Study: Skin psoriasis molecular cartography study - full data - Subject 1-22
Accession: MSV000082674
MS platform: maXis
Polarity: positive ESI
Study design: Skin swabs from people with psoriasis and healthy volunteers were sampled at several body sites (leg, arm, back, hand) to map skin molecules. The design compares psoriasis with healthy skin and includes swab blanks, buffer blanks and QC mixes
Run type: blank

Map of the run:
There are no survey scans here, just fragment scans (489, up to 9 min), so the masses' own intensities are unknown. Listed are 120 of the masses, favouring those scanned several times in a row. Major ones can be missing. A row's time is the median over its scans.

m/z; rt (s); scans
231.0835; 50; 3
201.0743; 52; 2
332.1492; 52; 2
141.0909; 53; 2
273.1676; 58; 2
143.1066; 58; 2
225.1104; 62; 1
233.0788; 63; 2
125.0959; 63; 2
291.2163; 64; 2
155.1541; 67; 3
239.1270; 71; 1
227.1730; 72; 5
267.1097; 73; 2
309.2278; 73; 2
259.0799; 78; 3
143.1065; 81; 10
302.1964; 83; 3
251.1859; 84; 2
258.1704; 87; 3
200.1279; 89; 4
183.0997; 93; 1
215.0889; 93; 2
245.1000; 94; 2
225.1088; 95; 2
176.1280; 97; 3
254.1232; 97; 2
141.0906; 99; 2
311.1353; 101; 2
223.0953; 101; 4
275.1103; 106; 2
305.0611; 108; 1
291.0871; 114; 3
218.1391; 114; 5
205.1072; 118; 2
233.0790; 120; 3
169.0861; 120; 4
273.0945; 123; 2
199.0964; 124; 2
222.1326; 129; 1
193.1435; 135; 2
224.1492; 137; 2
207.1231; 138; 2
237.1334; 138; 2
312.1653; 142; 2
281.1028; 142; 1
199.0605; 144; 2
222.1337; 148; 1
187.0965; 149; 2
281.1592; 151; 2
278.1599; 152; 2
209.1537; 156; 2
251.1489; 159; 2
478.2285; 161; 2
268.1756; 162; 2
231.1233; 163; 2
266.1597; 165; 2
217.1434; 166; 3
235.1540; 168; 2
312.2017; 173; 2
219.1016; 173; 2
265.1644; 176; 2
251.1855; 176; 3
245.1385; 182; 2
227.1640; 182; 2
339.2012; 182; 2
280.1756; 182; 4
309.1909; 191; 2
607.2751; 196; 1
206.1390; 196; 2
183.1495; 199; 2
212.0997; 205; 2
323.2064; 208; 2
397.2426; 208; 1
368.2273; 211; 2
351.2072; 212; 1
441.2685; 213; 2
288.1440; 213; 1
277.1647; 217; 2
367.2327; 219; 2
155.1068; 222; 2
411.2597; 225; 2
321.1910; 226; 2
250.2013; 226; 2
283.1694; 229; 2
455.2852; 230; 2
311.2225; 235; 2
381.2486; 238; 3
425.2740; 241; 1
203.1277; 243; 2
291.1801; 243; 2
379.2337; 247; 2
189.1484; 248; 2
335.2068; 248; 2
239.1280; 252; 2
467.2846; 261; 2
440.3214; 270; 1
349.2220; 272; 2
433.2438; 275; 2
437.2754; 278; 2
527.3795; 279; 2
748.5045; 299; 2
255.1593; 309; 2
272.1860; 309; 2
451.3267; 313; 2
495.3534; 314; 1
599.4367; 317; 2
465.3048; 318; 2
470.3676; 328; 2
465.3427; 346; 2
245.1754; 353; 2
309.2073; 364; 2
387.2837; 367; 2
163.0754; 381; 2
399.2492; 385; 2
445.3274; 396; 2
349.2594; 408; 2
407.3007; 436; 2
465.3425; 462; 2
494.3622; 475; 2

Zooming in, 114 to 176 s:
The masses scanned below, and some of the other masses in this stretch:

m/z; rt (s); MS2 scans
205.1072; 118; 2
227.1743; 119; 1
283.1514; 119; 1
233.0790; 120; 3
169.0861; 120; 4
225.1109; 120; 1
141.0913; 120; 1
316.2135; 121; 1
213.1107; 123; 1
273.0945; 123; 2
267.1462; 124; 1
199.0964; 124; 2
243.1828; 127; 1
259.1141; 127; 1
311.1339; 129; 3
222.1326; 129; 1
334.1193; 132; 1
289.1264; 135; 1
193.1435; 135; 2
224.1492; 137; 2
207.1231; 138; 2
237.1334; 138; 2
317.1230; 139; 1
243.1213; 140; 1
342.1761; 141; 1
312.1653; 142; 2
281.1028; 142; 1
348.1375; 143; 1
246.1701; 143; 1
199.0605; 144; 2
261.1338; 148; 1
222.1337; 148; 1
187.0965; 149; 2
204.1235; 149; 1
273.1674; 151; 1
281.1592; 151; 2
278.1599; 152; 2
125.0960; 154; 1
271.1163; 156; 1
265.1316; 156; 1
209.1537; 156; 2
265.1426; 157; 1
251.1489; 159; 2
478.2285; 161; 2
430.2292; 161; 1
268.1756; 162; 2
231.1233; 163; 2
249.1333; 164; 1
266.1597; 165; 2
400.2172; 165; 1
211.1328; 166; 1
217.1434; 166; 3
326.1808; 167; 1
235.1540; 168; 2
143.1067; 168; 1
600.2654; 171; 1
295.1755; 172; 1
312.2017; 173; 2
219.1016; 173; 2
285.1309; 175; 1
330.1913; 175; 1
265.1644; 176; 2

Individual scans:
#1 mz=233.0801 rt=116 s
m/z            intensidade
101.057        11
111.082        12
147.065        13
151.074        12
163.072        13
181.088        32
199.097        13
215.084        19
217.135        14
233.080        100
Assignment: Unknown.

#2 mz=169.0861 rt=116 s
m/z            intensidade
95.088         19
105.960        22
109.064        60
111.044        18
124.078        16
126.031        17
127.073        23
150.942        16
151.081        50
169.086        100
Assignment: Ion C9H13O3+, likely [M+H]+ of C9H12O3; structure open.

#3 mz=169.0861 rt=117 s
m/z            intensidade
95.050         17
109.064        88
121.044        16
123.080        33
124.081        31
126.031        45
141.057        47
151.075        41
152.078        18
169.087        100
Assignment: Ion C9H13O3+, likely [M+H]+ of C9H12O3; structure open.
Fragment ions:
- m/z 95.050 C6H7O+ loss of C3H6O2
- m/z 109.064 C7H9O+ loss of C2H4O2
- m/z 123.080 C8H11O+ loss of CH2O2
- m/z 126.031 C6H6O3+•
- m/z 151.075 C9H11O2+ loss of H2O
- m/z 169.087 precursor

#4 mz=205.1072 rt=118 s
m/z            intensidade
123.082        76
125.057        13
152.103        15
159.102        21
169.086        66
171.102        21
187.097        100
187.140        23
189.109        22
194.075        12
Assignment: Ion C9H17O5+, likely [M+H]+ of C9H16O5; structure open.

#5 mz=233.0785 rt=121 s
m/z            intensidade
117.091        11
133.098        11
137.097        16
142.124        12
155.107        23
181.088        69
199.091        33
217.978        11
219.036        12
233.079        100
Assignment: Ion formula probably C11H14NaO4+.

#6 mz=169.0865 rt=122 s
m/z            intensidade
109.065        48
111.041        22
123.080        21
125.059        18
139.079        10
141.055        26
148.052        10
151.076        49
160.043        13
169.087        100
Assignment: Neutral losses: H2O to 151.076, C2H4 to 141.055, CH2O2 to 123.080, C2H4O2 to 109.065. Ranked ion formulas (unconfirmed): C9H13O3+ 0.89. If right, neutral C9H12O3, [M+H]+. If C9H13O3+: assigned ions: 151.076 C9H11O2+, 141.055 C7H9O3+, 125.059 C7H9O2+, 123.080 C8H11O+, 109.065 C7H9O+.

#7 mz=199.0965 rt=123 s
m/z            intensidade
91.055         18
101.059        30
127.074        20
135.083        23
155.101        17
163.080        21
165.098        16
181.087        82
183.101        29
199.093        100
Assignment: Neutral losses: H2O to 181.087. Small ions: 91.055 C7H7+. Often a marker: 91.055 (benzyl or tropylium); isomers are possible.

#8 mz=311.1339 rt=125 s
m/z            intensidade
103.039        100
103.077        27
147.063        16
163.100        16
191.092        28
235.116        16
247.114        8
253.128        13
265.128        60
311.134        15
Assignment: Ion formula probably C12H23O9+.
Fragment ions:
- m/z 103.039 C4H7O3+
- m/z 191.092 C8H15O5+
- m/z 235.116 C10H19O6+ loss of C2H4O3
- m/z 253.128 C10H21O7+ loss of C2H2O2
- m/z 265.128 C11H21O7+ loss of CH2O2
- m/z 311.134 precursor
Possible structures for C12H22O9 [M+H]+ (probability):
- COC(=O)OCCOCCOCCOCCOC(=O)OC: 14%
- other: 86%

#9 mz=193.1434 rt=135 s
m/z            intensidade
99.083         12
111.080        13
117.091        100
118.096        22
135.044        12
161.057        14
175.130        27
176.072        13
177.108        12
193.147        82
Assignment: Ranked ion formulas (unconfirmed): C9H21O4+ 0.26.

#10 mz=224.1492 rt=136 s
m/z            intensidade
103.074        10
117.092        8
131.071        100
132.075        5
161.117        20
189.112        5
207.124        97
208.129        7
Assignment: Ion C9H22NO5+, likely [M+NH4]+ of C9H18O5; structure open.
Fragment ions:
- m/z 103.074 C5H11O2+
- m/z 131.071 C6H11O3+
- m/z 161.117 C8H17O3+ loss of CH5NO2
- m/z 189.112 C9H17O4+ loss of H2O + NH3
- m/z 207.124 C9H19O5+ loss of NH3

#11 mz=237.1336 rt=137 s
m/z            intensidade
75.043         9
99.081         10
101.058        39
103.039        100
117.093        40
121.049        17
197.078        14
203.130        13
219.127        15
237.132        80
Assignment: Ion formula probably C10H21O6+.
Fragment ions:
- m/z 75.043 C3H7O2+
- m/z 99.081 C6H11O+
- m/z 103.039 C4H7O3+
- m/z 121.049 C4H9O4+
- m/z 237.132 precursor

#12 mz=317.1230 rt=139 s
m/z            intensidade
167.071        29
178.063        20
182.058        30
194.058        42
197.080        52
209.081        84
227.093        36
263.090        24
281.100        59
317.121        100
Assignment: Composition C14H21O8+; not identified further.
Fragment ions:
- m/z 167.071 C9H11O3+
- m/z 178.063 C10H10O3+•
- m/z 182.058 C9H10O4+•
- m/z 194.058 C10H10O4+•
- m/z 197.080 C10H13O4+
- m/z 209.081 C11H13O4+
- m/z 227.093 C11H15O5+ loss of C3H6O3
- m/z 263.090 C14H15O5+ loss of 3 H2O
- m/z 281.100 C14H17O6+ loss of 2 H2O
- m/z 317.121 precursor

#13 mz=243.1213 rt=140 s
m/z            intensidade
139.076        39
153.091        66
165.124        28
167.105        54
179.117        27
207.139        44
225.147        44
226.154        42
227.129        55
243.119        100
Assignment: Unassigned.

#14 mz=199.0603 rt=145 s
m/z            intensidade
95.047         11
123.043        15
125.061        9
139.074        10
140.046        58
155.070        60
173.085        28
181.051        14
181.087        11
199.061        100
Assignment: Ion C9H11O5+, likely [M+H]+ of C9H10O5; structure open. Class: Benzene and substituted derivatives.
Fragment ions:
- m/z 123.043 C7H7O2+ loss of C2H4O3
- m/z 140.046 C7H8O3+•
- m/z 155.070 C8H11O3+ loss of CO2
- m/z 181.051 C9H9O4+ loss of H2O
- m/z 199.061 precursor
Possible structures for C9H10O5 [M+H]+ (probability):
- Syringic acid, COc1cc(C(=O)O)cc(OC)c1O: 22%
- 3-Hydroxy-4,5-dimethoxybenzoic acid, COc1cc(C(=O)O)cc(O)c1OC: 11%
- other: 67%

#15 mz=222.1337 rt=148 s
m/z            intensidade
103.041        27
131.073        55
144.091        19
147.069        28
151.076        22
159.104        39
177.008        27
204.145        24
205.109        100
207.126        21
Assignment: Composition C9H20NO5+; not identified further. Another ion of the same compound would help confirm this. Much of the strong signal is not assigned to this ion.

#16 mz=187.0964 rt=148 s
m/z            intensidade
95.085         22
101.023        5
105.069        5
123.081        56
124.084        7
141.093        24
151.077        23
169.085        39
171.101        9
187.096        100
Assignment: Ion C9H15O4+, likely [M+H]+ of C9H14O4; structure open.
Fragment ions:
- m/z 95.085 C7H11+ loss of C2H4O4
- m/z 101.023 C4H5O3+ loss of C5H10O
- m/z 105.069 C8H9+
- m/z 123.081 C8H11O+ loss of CH2O2 + H2O
- m/z 169.085 C9H13O3+ loss of H2O
- m/z 187.096 precursor
Possible structures for C9H14O4 [M+H]+ (probability):
- 3-(7-oxooxepan-2-yl)propanoic acid, O=C(O)CCC1CCCCC(=O)O1: 6%
- other: 94%

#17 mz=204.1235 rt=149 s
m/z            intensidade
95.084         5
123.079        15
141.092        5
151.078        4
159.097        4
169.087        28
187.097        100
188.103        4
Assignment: Elutes with scan 16, and the two masses fit one molecule, C9H14O4, as [M+H]+ there and [M+NH4]+ here. So this ion is probably C9H18NO4+.
Fragment ions:
- m/z 123.079 C8H11O+
- m/z 141.092 C8H13O2+ loss of CH5NO2
- m/z 169.087 C9H13O3+ loss of H2O + NH3
- m/z 187.097 C9H15O4+ loss of NH3
Possible structures for C9H14O4 [M+NH4]+ (probability):
- 5-(2-Methylpropyl)tetrahydro-2-oxo-3-furancarboxylic acid, CC(C)CC1CC(C(=O)O)C(=O)O1: 12%
- 5-Butyltetrahydro-2-oxo-3-furancarboxylic acid, CCCCC1CC(C(=O)O)C(=O)O1: 5%
- 3-(Carboxymethyl)-2,2-dimethylcyclobutanecarboxylic acid, CC1(C)C(CC(=O)O)CC1C(=O)O: 3%
- 4-butyl-5-oxooxolane-2-carboxylic acid, CCCCC1CC(C(=O)O)OC1=O: 3%
- other: 77%

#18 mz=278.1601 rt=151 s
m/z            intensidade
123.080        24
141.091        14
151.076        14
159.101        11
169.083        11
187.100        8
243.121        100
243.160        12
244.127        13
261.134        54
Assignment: Neutral losses: NH3 to 261.134, H2O + NH3 to 243.121. Ranked ion formulas (unconfirmed): C12H24NO6+ 0.80. If C12H24NO6+: peaks explained: 261.134 C12H21O6+, 243.121 C12H19O5+, 159.101 C8H15O3+, 151.076 C9H11O2+, 141.091 C8H13O2+, 123.080 C8H11O+.

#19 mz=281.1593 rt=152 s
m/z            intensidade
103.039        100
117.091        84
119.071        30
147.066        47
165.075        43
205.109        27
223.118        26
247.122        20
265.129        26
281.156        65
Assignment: Ranked ion formulas (unconfirmed): C12H25O7+ 0.70. If right, neutral C12H24O7, [M+H]+. If C12H25O7+: fragment formulas: 265.129 C11H21O7+, 223.118 C9H19O6+, 165.075 C6H13O5+, 147.066 C6H11O4+, 119.071 C5H11O3+, 117.091 C6H13O2+, 103.039 C4H7O3+.

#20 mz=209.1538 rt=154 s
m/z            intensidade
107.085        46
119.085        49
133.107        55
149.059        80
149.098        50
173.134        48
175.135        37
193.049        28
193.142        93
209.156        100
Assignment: Small ions: 119.085 C9H11+, 107.085 C8H11+.

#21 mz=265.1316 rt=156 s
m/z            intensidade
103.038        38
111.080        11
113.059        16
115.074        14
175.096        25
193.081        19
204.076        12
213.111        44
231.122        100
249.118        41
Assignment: Small ions: 103.038 C4H7O3+.

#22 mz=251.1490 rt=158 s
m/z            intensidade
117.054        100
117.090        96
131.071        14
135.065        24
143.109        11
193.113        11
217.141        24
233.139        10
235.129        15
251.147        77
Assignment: Ranked ion formulas (unconfirmed): C11H23O6+ 0.88; C12H19N4O2+ 0.11. If right, neutral C11H22O6, [M+H]+. If C11H23O6+: peaks explained: 233.139 C11H21O5+, 135.065 C5H11O4+, 131.071 C6H11O3+, 117.090 C6H13O2+, 117.054 C5H9O3+.

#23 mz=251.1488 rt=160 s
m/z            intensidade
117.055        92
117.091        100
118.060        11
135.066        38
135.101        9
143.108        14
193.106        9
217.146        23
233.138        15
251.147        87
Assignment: Ion C11H23O6+, likely [M+H]+ of C11H22O6; structure open.
Fragment ions:
- m/z 117.055 C5H9O3+
- m/z 117.091 C6H13O2+
- m/z 135.066 C5H11O4+
- m/z 135.101 C6H15O3+
- m/z 193.106 C8H17O5+ loss of C3H6O
- m/z 233.138 C11H21O5+ loss of H2O
- m/z 251.147 precursor

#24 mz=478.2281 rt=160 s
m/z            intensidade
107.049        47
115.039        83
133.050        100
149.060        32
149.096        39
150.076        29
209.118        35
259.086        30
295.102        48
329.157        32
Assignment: Composition C21H36NO11+; not identified further. Class: Fatty Acyls.
Fragment ions:
- m/z 107.049 C7H7O+
- m/z 115.039 C5H7O3+
- m/z 133.050 C5H9O4+
- m/z 149.060 C9H9O2+
- m/z 149.096 C10H13O+
- m/z 150.076 C5H12NO4+
- m/z 209.118 C12H17O3+
- m/z 259.086 C14H13NO4+•
- m/z 295.102 C11H19O9+
- m/z 329.157 C16H25O7+

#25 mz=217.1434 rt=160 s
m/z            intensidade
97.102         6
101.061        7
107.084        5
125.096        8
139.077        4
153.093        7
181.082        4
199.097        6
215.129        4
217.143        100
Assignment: Ion formula probably C11H21O4+.

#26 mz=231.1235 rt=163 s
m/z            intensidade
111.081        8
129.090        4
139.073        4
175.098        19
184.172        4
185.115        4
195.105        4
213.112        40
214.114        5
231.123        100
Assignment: Ion formula probably C11H19O5+.
Fragment ions:
- m/z 111.081 C7H11O+
- m/z 129.090 C7H13O2+
- m/z 213.112 C11H17O4+ loss of H2O
- m/z 231.123 precursor

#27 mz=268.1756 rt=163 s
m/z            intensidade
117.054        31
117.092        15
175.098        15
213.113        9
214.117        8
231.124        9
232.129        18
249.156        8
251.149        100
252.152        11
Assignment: Elutes with scan 23, and the two masses fit one molecule, C11H22O6, as [M+H]+ there and [M+NH4]+ here. That would make the ion C11H26NO6+.
Fragment ions:
- m/z 117.054 C5H9O3+
- m/z 117.092 C6H13O2+
- m/z 175.098 C8H15O4+
- m/z 251.149 C11H23O6+ loss of NH3

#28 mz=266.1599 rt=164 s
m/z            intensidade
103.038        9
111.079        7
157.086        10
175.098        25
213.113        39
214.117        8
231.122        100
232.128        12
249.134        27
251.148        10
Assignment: Composition C11H24NO6+; not identified further. Another ion of the same compound would help confirm this.
Fragment ions:
- m/z 103.038 C4H7O3+
- m/z 111.079 C7H11O+
- m/z 157.086 C8H13O3+
- m/z 175.098 C11H13NO+•
- m/z 213.113 C11H17O4+ loss of 2 H2O + NH3
- m/z 231.122 C11H19O5+ loss of H2O + NH3
- m/z 249.134 C11H21O6+ loss of NH3

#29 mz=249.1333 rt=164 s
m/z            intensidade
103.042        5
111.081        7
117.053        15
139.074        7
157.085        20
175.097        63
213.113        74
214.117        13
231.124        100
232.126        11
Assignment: Tentatively the lipid MG 8:1;O2 (C11H20O6, [M+H]+).
Fragment ions:
- m/z 111.081 C7H11O+
- m/z 117.053 C5H9O3+
- m/z 139.074 C8H11O2+
- m/z 157.085 C8H13O3+ loss of C3H8O3
- m/z 175.097 C8H15O4+ loss of C3H6O2
- m/z 213.113 C11H17O4+ loss of 2 H2O
- m/z 231.124 C11H19O5+ loss of H2O

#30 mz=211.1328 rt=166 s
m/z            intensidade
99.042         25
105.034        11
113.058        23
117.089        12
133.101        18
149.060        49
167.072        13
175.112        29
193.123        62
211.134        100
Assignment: Composition C12H19O3+; not identified further.
Fragment ions:
- m/z 105.034 C7H5O+
- m/z 133.101 C10H13+ loss of C2H6O3
- m/z 149.060 C9H9O2+
- m/z 175.112 C12H15O+ loss of 2 H2O
- m/z 193.123 C12H17O2+ loss of H2O
- m/z 211.134 precursor

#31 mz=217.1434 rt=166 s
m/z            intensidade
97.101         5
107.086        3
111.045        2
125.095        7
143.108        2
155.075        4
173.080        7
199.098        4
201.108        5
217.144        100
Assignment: Composition C11H21O4+; not identified further.
Fragment ions:
- m/z 97.101 C7H13+
- m/z 107.086 C8H11+
- m/z 111.045 C6H7O2+
- m/z 125.095 C8H13O+ loss of C3H8O3
- m/z 173.080 C8H13O4+ loss of C3H8
- m/z 217.144 precursor
Possible structures for C11H20O4 [M+H]+ (probability):
- Dimethyl azelate, COC(=O)CCCCCCCC(=O)OC: 7%
- azelaic acid monoethyl ester, CCOC(=O)CCCCCCCC(=O)O: 4%
- other: 89%

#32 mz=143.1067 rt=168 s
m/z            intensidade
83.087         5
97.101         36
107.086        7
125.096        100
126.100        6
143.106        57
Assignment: Composition C8H15O2+; not identified further. Class: Lactones. May be an in-source fragment.
Fragment ions:
- m/z 83.087 C6H11+ loss of C2H4O2
- m/z 97.101 C7H13+ loss of CH2O2
- m/z 107.086 C8H11+ loss of 2 H2O
- m/z 125.096 C8H13O+ loss of H2O
- m/z 143.106 precursor

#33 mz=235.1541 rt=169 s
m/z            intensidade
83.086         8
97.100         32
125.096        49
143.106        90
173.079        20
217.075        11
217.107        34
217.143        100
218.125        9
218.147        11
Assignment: Composition C11H23O5+; not identified further. Another ion of the same compound would help confirm this.
Fragment ions:
- m/z 83.086 C6H11+
- m/z 125.096 C8H13O+
- m/z 143.106 C8H15O2+ loss of C3H8O3
- m/z 217.143 C11H21O4+ loss of H2O

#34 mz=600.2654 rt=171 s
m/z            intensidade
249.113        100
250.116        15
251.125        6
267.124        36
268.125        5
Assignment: [M+NH4]+, C28H38O13, OC1C(CO)OC(OCC2C(CO)Cc3cc(OC)c(O)c(OC)c3C2c2cc(OC)c(O)c(OC)c2)C(O)C1O, Lyoniresinol 9'-glucoside [level 2] Alternative with the same formula: COc1cc(C2c3c(cc(OC)c(O)c3OC)CC(COC3OC(CO)C(O)C(O)C3O)C2CO)cc(OC)c1O. Compound class: Lignan glycosides.
Fragment ions:
- m/z 249.113 C14H17O4+
- m/z 267.124 C14H19O5+

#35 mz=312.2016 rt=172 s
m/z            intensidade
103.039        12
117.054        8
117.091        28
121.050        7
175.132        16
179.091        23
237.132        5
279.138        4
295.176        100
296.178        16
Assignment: Ion C13H30NO7+, likely [M+NH4]+ of C13H26O7; structure open.
Fragment ions:
- m/z 103.039 C4H7O3+
- m/z 117.054 C5H9O3+
- m/z 117.091 C6H13O2+
- m/z 121.050 C4H9O4+
- m/z 175.132 C9H19O3+
- m/z 179.091 C7H15O5+
- m/z 237.132 C10H21O6+ loss of C3H9NO
- m/z 295.176 C13H27O7+ loss of NH3

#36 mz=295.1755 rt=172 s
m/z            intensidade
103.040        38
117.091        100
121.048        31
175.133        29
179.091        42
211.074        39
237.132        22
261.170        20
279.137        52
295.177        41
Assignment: Elutes with scan 35, and together they fit one molecule, C13H26O7, as [M+NH4]+ there and [M+H]+ here. The ion is then C13H27O7+.
Fragment ions:
- m/z 103.040 C4H7O3+
- m/z 117.091 C6H13O2+
- m/z 121.048 C4H9O4+
- m/z 175.133 C9H19O3+
- m/z 179.091 C7H15O5+
- m/z 237.132 C10H21O6+ loss of C3H6O
- m/z 295.177 precursor

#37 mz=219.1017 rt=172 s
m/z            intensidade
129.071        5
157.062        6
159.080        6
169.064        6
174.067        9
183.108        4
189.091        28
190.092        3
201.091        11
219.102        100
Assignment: Composition C13H15O3+; not identified further.
Fragment ions:
- m/z 159.080 C11H11O+ loss of C2H4O2
- m/z 169.064 C12H9O+
- m/z 174.067 C11H10O2+•
- m/z 189.091 C12H13O2+ loss of CH2O
- m/z 201.091 C13H13O2+ loss of H2O
- m/z 219.102 precursor

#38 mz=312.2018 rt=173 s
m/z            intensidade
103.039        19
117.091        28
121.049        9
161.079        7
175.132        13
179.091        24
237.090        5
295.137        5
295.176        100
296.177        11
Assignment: Ion C13H30NO7+, likely [M+NH4]+ of C13H26O7; structure open.
Fragment ions:
- m/z 103.039 C4H7O3+
- m/z 117.091 C6H13O2+
- m/z 121.049 C4H9O4+
- m/z 175.132 C9H19O3+
- m/z 179.091 C7H15O5+
- m/z 295.176 C13H27O7+ loss of NH3

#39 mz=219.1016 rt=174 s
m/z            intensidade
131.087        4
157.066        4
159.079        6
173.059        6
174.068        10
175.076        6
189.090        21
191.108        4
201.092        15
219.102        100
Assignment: Composition C13H15O3+; not identified further.
Fragment ions:
- m/z 173.059 C11H9O2+ loss of C2H6O
- m/z 174.068 C11H10O2+•
- m/z 175.076 C11H11O2+ loss of C2H4O
- m/z 189.090 C12H13O2+ loss of CH2O
- m/z 191.108 C12H15O2+ loss of CO
- m/z 219.102 precursor

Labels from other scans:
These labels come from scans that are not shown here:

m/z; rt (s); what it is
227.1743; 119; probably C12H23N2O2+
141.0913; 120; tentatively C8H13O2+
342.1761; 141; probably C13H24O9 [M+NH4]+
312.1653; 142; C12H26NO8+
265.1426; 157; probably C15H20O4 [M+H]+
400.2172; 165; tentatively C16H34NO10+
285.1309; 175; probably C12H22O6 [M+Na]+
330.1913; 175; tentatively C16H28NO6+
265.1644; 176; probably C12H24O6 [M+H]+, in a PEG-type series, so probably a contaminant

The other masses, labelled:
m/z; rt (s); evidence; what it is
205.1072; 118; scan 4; probably C9H16O5 [M+H]+
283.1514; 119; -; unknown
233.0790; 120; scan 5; tentatively C11H14NaO4+
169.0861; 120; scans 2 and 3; probably C9H12O3 [M+H]+
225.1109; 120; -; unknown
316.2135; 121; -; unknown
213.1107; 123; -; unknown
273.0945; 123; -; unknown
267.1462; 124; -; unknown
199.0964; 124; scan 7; unknown
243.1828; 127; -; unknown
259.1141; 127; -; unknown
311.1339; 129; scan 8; tentatively C12H23O9+
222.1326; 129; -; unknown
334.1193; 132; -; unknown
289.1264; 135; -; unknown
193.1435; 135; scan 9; unknown
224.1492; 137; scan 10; probably C9H18O5 [M+NH4]+
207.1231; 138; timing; probably [M+H]+ of the molecule that gives 224.1492 (C9H18O5)
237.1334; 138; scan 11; tentatively C10H21O6+
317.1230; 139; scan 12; C14H21O8+
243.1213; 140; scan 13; unknown
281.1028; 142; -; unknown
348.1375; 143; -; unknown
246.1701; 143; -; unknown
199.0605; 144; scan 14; probably C9H10O5 [M+H]+
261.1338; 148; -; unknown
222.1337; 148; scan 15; probably C9H20NO5+ (the spectrum may be mixed), in a PEG-type series, so probably a contaminant
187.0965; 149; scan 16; probably C9H14O4 [M+H]+
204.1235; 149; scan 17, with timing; probably [M+NH4]+ of the molecule that gives 187.0965 (C9H14O4)
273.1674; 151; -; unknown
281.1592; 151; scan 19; unknown
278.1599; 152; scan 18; unknown
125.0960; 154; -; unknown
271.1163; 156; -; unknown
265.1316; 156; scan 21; unknown
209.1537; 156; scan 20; unknown
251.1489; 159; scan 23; probably C11H22O6 [M+H]+
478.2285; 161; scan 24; C21H36NO11+
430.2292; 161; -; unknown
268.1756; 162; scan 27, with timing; probably [M+NH4]+ of the molecule that gives 251.1489 (C11H22O6)
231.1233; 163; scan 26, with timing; probably [M+H-H2O]+ of the molecule that gives 249.1333 (tentatively MG 8:1;O2)
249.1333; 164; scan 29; tentatively MG 8:1;O2, C11H20O6 [M+H]+
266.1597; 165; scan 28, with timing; probably [M+NH4]+ of the molecule that gives 249.1333 (tentatively MG 8:1;O2)
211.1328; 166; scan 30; C12H19O3+
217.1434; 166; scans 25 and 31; tentatively C11H21O4+
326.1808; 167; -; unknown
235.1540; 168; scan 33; probably C11H23O5+
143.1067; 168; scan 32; C8H15O2+
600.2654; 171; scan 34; putatively Lyoniresinol 9'-glucoside or an isomer, C28H38O13 [M+NH4]+
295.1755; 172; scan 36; probably C13H26O7 [M+H]+
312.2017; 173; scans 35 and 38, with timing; probably [M+NH4]+ of the molecule that gives 295.1755 (C13H26O7)
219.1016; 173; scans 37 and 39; C13H15O3+

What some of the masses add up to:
- At 137 s, 2 masses probably come from one molecule, C9H18O5: 224.1492 [M+NH4]+ and 207.1231 [M+H]+.
- At 149 s, 2 masses probably come from one molecule, C9H14O4: 187.0965 [M+H]+ and 204.1235 [M+NH4]+.
- At 159 s, 2 masses probably come from one molecule, C11H22O6: 251.1489 [M+H]+ and 268.1756 [M+NH4]+.
- At 164 s, 3 masses probably come from one molecule, tentatively MG 8:1;O2 (C11H20O6): 249.1333 [M+H]+, 266.1597 [M+NH4]+ and 231.1233 [M+H-H2O]+.
- At 172 s, 2 masses probably come from one molecule, C13H26O7: 295.1755 [M+H]+ and 312.2017 [M+NH4]+.